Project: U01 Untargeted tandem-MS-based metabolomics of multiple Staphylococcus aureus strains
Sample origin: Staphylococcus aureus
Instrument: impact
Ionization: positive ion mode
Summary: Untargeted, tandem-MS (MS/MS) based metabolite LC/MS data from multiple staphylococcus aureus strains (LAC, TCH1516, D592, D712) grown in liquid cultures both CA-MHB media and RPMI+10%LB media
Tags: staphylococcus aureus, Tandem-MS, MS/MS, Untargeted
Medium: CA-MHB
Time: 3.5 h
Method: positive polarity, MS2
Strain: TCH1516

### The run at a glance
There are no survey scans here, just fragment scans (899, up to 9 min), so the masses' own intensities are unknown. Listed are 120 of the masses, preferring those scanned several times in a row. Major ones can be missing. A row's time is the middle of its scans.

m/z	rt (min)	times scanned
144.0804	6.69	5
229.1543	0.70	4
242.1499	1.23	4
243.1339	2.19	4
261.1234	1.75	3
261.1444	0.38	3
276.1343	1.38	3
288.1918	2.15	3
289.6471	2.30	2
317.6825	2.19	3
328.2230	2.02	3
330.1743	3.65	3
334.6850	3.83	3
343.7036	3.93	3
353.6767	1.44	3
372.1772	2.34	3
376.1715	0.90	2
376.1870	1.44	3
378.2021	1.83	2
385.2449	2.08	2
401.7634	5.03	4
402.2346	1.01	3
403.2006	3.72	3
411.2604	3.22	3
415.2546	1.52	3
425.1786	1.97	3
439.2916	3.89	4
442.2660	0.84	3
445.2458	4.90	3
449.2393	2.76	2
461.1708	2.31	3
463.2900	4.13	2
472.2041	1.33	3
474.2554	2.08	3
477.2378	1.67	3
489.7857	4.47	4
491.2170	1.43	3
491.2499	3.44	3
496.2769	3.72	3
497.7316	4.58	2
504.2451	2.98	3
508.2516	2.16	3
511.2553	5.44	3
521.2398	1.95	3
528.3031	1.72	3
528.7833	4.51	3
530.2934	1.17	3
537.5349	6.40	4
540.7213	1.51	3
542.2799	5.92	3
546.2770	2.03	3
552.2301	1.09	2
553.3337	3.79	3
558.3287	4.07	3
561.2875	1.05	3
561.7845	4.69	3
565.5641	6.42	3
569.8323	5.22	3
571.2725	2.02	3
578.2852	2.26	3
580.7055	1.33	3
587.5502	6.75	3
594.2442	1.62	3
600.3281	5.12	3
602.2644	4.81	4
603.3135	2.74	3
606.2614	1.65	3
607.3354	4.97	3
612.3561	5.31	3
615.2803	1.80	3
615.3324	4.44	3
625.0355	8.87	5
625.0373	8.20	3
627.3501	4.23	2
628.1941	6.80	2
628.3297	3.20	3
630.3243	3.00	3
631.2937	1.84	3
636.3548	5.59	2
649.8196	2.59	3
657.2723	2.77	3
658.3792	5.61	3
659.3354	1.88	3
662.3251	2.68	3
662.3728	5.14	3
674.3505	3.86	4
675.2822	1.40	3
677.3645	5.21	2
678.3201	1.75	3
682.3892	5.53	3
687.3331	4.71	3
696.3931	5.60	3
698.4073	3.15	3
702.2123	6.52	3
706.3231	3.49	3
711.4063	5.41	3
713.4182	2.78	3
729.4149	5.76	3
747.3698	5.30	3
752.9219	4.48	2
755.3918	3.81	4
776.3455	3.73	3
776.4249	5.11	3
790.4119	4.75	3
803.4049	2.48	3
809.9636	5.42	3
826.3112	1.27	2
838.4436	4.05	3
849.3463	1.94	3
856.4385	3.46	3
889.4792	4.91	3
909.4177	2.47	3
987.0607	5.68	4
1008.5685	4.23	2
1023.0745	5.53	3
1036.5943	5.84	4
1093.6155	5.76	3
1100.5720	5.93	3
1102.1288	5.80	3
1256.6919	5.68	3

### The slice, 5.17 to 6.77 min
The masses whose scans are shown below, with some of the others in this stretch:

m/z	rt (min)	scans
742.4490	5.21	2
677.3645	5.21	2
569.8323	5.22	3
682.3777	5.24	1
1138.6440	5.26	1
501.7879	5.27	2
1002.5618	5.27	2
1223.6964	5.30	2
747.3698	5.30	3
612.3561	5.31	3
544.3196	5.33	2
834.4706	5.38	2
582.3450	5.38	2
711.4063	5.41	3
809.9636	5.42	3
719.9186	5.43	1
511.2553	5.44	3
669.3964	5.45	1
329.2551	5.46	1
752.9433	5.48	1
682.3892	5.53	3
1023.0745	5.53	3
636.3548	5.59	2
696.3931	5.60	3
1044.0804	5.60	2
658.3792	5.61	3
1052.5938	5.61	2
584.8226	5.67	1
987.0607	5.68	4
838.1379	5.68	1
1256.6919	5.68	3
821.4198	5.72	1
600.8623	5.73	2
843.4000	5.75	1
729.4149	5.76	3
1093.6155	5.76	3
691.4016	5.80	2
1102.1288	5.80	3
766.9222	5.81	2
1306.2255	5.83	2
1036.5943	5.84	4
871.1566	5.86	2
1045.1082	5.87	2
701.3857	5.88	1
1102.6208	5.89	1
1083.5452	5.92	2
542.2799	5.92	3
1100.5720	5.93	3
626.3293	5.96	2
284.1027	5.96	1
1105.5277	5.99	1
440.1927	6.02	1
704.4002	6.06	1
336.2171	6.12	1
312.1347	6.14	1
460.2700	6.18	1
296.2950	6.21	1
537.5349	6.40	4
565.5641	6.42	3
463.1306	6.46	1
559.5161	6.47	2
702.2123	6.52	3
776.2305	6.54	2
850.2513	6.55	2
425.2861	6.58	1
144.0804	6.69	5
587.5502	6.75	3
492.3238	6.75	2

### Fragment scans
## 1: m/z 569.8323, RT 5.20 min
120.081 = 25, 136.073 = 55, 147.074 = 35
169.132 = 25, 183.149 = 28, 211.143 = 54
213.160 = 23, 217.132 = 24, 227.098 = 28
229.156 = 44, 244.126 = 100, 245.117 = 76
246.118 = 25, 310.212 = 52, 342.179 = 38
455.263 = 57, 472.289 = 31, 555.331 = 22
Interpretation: By mass alone: 147.074 C5H11N2O3+, 120.081 C8H10N+. No formula scored well. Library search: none.

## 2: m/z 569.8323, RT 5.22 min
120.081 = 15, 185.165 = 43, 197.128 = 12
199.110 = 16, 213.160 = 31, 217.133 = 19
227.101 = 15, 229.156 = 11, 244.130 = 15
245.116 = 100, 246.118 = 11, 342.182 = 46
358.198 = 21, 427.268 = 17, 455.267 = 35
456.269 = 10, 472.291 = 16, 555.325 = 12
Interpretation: By mass alone: 120.081 C8H10N+. No formula scored well. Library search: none.

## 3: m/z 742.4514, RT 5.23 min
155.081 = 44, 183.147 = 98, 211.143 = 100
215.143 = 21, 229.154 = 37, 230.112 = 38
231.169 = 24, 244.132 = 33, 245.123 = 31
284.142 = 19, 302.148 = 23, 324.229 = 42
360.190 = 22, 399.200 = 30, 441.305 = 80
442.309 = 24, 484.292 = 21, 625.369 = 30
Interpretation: [M+H]+ of C38H59N7O8; a weak lead is CCC(C)C(NC(=O)C(NC(=O)C1CCCN1C(=O)C(Cc1ccccc1)NC(=O)C1CCCN1C(=O)CN)C(C)CC)C(=O)NC(C(=O)O)C(C)C or something close to it. Confidence 0.52. Likely class: Polypeptides.
Peak formulas, by exact mass: 155.081 C7H11N2O2+; 183.147 C10H19N2O+; 211.143 C11H19N2O2+; 215.143 C15H19O+; 229.154 C11H21N2O3+; 231.169 C11H23N2O3+; 244.132 C15H18NO2+; 245.123 C9H17N4O4+; 302.148 C16H20N3O3+
Possible structures for C38H59N7O8 [M+H]+ (probability): CCC(C)C(NC(=O)C(NC(=O)C1CCCN1C(=O)C(Cc1ccccc1)NC(=O)C1CCCN1C(=O)CN)C(C)CC)C(=O)NC(C(=O)O)C(C)C 0.42; CCC(C)C(NC(=O)C1CCCN1C(=O)C(Cc1ccccc1)NC(=O)C1CCCN1C(=O)CN)C(=O)NC(CC(C)C)C(=O)NC(C(=O)O)C(C)C 0.12; other 0.46

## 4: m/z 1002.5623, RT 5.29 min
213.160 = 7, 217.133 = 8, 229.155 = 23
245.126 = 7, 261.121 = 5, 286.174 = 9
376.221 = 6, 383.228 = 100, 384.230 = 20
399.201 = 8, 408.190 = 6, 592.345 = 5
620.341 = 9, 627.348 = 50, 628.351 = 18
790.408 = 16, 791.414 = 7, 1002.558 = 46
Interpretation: C52H76N9O11+; most likely C52H75N9O11 as [M+H]+. No structure assigned. Confidence 0.88.
Peak formulas, by exact mass: 213.160 C11H21N2O2+; 217.133 C13H17N2O+; 229.155 C11H21N2O3+; 1002.558 C52H76N9O11+ (precursor)

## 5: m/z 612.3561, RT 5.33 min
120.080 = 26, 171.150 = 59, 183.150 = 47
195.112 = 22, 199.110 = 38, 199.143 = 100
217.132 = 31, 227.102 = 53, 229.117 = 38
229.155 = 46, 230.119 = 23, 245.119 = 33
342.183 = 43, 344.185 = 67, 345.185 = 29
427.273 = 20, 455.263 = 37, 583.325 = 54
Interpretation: By mass alone: 171.150 C9H19N2O+, 120.080 C8H10N+. No formula scored well. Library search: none.

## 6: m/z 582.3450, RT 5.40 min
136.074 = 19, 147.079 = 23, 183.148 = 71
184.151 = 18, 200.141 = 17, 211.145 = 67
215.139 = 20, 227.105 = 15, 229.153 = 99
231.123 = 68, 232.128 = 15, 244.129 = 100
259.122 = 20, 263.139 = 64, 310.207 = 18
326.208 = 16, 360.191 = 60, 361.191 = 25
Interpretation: No formula scored well. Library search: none.

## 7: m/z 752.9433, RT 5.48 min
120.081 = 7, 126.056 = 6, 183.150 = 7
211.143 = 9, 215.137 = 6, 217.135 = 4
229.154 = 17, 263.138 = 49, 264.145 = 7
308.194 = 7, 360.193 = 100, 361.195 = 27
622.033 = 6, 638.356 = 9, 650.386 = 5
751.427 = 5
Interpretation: By mass alone: 126.056 C6H8NO2+, 120.081 C8H10N+. No formula scored well. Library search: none.

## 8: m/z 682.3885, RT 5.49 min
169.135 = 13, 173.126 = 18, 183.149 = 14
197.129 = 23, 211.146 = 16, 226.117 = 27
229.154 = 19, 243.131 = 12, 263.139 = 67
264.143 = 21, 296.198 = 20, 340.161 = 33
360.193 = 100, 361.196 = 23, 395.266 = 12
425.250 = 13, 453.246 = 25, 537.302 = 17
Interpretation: No formula scored well. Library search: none.

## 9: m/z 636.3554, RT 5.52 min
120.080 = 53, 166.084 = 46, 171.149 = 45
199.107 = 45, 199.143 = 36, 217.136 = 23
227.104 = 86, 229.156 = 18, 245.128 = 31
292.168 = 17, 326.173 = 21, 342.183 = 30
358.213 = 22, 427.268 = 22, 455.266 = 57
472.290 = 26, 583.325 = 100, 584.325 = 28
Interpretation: Tentative composition C30H54NO13+. The call may need more than this one scan. Confidence 0.71.
Peak formulas, by exact mass: 120.080 C8H10N+; 166.084 C9H12NO2+; 227.104 C15H15O2+; 229.156 C16H21O+; 292.168 C20H22NO+; 326.173 C20H24NO3+; 342.183 C24H24NO+; 427.268 C23H39O7+; 472.290 C24H42NO8+ loss of C6H12O5; 583.325 C27H51O13+ loss of C3H3N; 584.325 C26H50NO13+ loss of C4H4

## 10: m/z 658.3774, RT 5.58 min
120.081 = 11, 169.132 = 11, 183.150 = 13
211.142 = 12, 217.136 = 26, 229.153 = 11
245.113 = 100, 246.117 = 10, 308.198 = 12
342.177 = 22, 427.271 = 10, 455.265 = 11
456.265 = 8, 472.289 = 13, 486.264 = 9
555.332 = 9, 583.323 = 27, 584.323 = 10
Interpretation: By mass alone: 120.081 C8H10N+. No formula scored well. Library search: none.

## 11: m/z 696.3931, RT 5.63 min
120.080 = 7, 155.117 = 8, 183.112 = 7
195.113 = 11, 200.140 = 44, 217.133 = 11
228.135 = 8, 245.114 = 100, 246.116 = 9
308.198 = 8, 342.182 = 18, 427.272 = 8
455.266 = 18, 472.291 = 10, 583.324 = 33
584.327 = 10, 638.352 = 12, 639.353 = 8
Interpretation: By mass alone: 120.080 C8H10N+. No formula scored well. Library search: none.

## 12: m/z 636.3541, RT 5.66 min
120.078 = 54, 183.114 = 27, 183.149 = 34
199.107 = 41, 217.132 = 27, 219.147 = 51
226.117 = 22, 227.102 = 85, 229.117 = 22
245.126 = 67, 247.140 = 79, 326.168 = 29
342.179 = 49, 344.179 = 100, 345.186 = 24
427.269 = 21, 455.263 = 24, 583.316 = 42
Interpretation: Tentative composition C30H54NO13+. The call may need more than this one scan. Confidence 0.55.
Peak formulas, by exact mass: 345.186 C24H25O2+; 427.269 C23H39O7+; 455.263 C24H39O8+ loss of C6H15NO5

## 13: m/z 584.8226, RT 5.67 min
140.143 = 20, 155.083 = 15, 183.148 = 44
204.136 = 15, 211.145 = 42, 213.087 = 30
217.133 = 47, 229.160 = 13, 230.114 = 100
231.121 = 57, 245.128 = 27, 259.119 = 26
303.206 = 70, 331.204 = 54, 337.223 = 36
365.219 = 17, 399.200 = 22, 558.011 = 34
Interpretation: By mass alone: 140.143 C9H18N+. No formula scored well. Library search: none.

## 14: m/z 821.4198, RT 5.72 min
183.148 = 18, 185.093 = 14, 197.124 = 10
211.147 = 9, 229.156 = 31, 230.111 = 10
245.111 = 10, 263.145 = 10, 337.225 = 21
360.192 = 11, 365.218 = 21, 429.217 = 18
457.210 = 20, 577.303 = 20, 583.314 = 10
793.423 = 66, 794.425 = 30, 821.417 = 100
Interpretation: C41H57N8O10+; most likely C41H56N8O10 as [M+H]+. No structure assigned. A better scan would help confirm this. Confidence 0.74.
Peak formulas, by exact mass: 183.148 C10H19N2O+; 211.147 C16H19+; 263.145 C8H19N6O4+; 793.423 C40H57N8O9+ loss of CO; 821.417 C41H57N8O10+ (precursor)

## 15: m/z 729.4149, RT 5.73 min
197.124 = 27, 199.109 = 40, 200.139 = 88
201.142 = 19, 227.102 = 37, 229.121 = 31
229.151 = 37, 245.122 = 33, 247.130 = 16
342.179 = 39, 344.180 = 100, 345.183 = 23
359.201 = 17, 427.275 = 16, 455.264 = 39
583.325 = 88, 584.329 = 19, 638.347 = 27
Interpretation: Losses from the precursor: C3H9NO2 to 638.347. No formula scored well. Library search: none.

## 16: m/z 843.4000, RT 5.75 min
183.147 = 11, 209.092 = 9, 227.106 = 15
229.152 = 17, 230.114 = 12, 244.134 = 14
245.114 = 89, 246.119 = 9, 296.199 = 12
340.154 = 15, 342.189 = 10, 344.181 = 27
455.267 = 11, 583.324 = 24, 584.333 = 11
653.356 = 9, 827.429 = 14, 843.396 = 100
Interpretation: Appears at about the same time as scan 14, and together they fit one molecule, C41H56N8O10, as [M+H]+ there and [M+Na]+ here. So this ion is probably C41H56N8NaO10+.
Peak formulas, by exact mass: 183.147 C8H20N2NaO+; 227.106 C15H15O2+; 843.396 C41H56N8NaO10+ (precursor)

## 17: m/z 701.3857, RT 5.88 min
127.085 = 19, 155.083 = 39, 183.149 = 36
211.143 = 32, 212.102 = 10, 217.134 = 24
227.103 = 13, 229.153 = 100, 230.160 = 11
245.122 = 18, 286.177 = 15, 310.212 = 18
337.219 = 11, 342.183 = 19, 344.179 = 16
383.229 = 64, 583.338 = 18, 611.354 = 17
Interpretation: Tentative composition C35H53N6O9+. Confidence 0.63.
Peak formulas, by exact mass: 183.149 C10H19N2O+; 211.143 C11H19N2O2+; 212.102 C9H14N3O3+; 217.134 C13H17N2O+; 229.153 C11H21N2O3+; 245.122 C9H17N4O4+; 611.354 C32H47N6O6+ loss of C3H6O3

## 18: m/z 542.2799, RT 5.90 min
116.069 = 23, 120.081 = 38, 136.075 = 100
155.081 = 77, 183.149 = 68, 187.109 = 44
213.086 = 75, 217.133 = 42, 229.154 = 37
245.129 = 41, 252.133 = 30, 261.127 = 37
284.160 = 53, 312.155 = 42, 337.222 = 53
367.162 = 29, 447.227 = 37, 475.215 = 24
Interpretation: By mass alone: 120.081 C8H10N+, 116.069 C5H10NO2+. No formula scored well. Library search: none.

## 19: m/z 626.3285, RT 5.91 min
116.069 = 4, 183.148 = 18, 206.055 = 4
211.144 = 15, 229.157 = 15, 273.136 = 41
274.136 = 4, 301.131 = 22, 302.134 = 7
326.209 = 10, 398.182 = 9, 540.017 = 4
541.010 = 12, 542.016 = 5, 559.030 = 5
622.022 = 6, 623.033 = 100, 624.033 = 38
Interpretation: C31H44N7O7+; most likely C31H43N7O7 as [M+H]+. No structure assigned. Much of the strong signal is not assigned to this ion.

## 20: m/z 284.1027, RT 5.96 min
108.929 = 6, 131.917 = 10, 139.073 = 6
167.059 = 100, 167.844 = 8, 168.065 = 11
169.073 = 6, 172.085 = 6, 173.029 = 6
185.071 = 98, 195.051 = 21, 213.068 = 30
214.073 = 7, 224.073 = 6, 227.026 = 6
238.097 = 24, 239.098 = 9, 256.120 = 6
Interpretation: C15H14N3O3+; most likely C15H13N3O3 as [M+H]+. No structure assigned. Confidence 0.73.
Peak formulas, by exact mass: 167.059 C11H7N2+ loss of C4H7NO3; 172.085 C10H10N3+ loss of C5H4O3; 185.071 C11H9N2O+ loss of C4H5NO2; 238.097 C14H12N3O+ loss of CH2O2

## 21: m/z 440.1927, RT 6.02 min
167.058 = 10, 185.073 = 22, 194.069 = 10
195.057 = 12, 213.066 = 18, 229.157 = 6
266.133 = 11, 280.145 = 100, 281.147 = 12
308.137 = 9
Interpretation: C22H26N5O5+; most likely C22H25N5O5 as [M+H]+. No structure assigned. Confidence 0.75.
Peak formulas, by exact mass: 194.069 C12H8N3+; 213.066 C12H9N2O2+; 229.157 C16H21O+; 308.137 C18H18N3O2+ loss of C4H8N2O3
Possible structures for C22H25N5O5 [M+H]+ (probability): CC(C)CC(NC(=O)c1cc2c(cn1)[nH]c1ccccc12)C(=O)NC(CC(N)=O)C(=O)O (in silico) 0.18; other 0.82

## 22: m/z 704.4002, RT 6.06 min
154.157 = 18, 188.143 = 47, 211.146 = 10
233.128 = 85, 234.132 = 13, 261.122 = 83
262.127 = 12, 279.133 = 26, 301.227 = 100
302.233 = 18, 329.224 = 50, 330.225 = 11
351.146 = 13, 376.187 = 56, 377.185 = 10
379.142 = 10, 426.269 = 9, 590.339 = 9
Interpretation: C39H54N5O7+; most likely C39H53N5O7 as [M+H]+. No structure assigned. Confidence 0.82. Likely class: Carboxylic acids and derivatives.
Peak formulas, by exact mass: 154.157 C10H20N+; 188.143 C13H18N+; 211.146 C16H19+; 233.128 C13H17N2O2+; 261.122 C14H17N2O3+; 279.133 C14H19N2O4+; 301.227 C19H29N2O+; 329.224 C25H29+; 379.142 C25H19N2O2+; 426.269 C20H36N5O5+; 590.339 C38H44N3O3+

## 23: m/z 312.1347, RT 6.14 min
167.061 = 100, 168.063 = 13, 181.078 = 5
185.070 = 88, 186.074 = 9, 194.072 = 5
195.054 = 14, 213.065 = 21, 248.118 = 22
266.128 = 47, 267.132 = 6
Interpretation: [M+H]+ of C17H17N3O3; best candidate, uncertain: CC(C)C(NC(=O)c1cc2c(cn1)[nH]c1ccccc12)C(=O)O. Confidence 0.58.
Peak formulas, by exact mass: 167.061 C11H7N2+ loss of C6H11NO3; 185.070 C11H9N2O+ loss of C6H9NO2; 195.054 C12H7N2O+ loss of C5H11NO2; 213.065 C12H9N2O2+ loss of C5H9NO; 248.118 C16H14N3+ loss of CH2O2 + H2O; 266.128 C16H16N3O+ loss of CH2O2
Possible structures for C17H17N3O3 [M+H]+ (probability): CC(C)C(NC(=O)c1cc2c(cn1)[nH]c1ccccc12)C(=O)O 0.58; CC(C)C(NC(=O)c1nccc2c1[nH]c1ccccc12)C(=O)O (in silico) 0.05; other 0.37

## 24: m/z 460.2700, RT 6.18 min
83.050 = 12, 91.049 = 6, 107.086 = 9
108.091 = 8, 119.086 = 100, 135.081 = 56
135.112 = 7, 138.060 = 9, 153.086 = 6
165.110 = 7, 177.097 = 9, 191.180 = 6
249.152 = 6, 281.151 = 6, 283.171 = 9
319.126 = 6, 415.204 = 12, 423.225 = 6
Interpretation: Ion formula C26H38NO6+; adduct and structure open. A better scan would help confirm this. Confidence 0.95.
Peak formulas, by exact mass: 83.050 C5H7O+; 107.086 C8H11+; 119.086 C9H11+; 191.180 C14H23+; 281.151 C19H21O2+ loss of C7H17NO4

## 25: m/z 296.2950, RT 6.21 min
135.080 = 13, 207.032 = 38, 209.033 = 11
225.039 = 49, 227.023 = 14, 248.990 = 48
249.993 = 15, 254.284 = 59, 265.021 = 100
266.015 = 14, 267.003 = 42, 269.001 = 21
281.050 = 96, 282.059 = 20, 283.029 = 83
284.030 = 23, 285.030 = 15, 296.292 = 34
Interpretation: Losses from the precursor: C2H2O to 254.284. No formula scored well. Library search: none.

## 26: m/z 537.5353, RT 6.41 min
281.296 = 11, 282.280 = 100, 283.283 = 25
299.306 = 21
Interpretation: Ion formula C34H69N2O2+; adduct and structure open. A better scan would help confirm this.

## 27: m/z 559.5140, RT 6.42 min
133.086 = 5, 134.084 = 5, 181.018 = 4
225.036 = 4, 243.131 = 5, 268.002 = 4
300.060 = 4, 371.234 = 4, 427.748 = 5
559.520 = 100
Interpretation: Ion formula C34H68N2NaO2+; adduct and structure open. Another ion of the same compound would help confirm this.

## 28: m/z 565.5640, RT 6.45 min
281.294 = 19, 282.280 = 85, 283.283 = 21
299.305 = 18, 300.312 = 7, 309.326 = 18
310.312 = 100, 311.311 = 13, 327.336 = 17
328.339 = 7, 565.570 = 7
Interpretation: Ion formula C36H73N2O2+; adduct and structure open. Confidence 0.98. Likely class: Fatty Acyls. A better scan would help confirm this.
Peak formulas, by exact mass: 281.294 C18H37N2+; 282.280 C18H36NO+; 299.305 C18H39N2O+; 309.326 C20H41N2+; 327.336 C20H43N2O+; 565.570 C36H73N2O2+ (precursor)

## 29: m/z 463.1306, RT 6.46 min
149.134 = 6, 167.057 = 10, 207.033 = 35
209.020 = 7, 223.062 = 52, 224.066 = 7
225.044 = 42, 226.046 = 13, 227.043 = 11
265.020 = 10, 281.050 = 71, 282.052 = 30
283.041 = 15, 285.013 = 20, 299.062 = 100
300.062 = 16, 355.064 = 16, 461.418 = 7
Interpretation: No formula scored well. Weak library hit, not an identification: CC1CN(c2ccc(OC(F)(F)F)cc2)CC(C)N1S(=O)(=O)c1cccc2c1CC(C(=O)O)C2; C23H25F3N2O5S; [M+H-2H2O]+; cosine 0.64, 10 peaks.

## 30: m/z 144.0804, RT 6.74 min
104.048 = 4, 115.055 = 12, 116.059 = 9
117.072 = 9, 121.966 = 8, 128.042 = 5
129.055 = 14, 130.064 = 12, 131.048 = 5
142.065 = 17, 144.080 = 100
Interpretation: Ion formula C10H10N+; adduct and structure open.

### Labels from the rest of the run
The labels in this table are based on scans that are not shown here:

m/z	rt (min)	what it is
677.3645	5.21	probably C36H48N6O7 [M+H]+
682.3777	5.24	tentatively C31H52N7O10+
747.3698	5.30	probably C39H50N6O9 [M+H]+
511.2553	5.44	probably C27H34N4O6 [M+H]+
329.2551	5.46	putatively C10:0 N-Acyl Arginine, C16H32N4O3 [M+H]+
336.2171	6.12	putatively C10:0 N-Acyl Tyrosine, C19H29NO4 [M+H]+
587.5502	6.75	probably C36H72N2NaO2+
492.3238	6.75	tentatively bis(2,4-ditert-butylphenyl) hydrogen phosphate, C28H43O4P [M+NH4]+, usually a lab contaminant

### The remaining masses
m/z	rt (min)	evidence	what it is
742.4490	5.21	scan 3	tentatively CCC(C)C(NC(=O)C(NC(=O)C1CCCN1C(=O)C(Cc1ccccc1)NC(=O)C1CCCN1C(=O)CN)C(C)CC)C(=O)NC(C(=O)O)C(C)C or an isomer, C38H59N7O8 [M+H]+
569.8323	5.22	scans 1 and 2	unknown
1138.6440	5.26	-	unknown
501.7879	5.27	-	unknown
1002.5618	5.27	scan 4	probably C52H75N9O11 [M+H]+
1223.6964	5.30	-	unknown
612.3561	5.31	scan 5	unknown
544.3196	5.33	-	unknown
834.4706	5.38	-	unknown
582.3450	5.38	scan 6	unknown
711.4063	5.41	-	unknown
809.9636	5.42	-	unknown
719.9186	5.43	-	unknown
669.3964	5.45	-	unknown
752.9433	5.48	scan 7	unknown
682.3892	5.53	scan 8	unknown
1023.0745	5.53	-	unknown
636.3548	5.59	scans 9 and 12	tentatively C30H54NO13+
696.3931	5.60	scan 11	unknown
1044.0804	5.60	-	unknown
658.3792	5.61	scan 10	unknown
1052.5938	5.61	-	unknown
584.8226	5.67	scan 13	unknown
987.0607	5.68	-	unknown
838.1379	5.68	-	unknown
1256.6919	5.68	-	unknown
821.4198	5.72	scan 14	probably C41H56N8O10 [M+H]+
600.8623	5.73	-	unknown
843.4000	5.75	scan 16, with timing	probably [M+Na]+ of the molecule that gives 821.4198 (C41H56N8O10)
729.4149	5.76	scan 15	unknown
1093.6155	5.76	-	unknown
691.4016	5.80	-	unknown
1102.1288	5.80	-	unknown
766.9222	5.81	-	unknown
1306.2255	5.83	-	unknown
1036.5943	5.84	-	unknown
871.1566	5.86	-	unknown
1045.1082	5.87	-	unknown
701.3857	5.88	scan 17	tentatively C35H53N6O9+
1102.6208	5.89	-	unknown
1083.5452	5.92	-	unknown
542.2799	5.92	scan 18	unknown
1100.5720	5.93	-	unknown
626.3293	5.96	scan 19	probably C31H43N7O7 [M+H]+ (the spectrum may be mixed)
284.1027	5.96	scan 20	probably C15H13N3O3 [M+H]+
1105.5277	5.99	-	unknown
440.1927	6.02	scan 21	probably C22H25N5O5 [M+H]+
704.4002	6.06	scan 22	probably C39H53N5O7 [M+H]+
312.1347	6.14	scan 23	tentatively CC(C)C(NC(=O)c1cc2c(cn1)[nH]c1ccccc12)C(=O)O, C17H17N3O3 [M+H]+
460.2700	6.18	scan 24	probably C26H38NO6+
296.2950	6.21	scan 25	unknown
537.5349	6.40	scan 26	probably C34H69N2O2+
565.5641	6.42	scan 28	probably C36H73N2O2+
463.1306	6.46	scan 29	unknown
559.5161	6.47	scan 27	probably C34H68N2NaO2+
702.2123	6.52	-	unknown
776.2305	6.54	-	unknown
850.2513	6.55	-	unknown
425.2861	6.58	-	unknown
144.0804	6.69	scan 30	probably C10H10N+

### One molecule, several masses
- At 5.72 min, 2 masses probably come from one molecule, C41H56N8O10: 821.4198 [M+H]+ and 843.4000 [M+Na]+.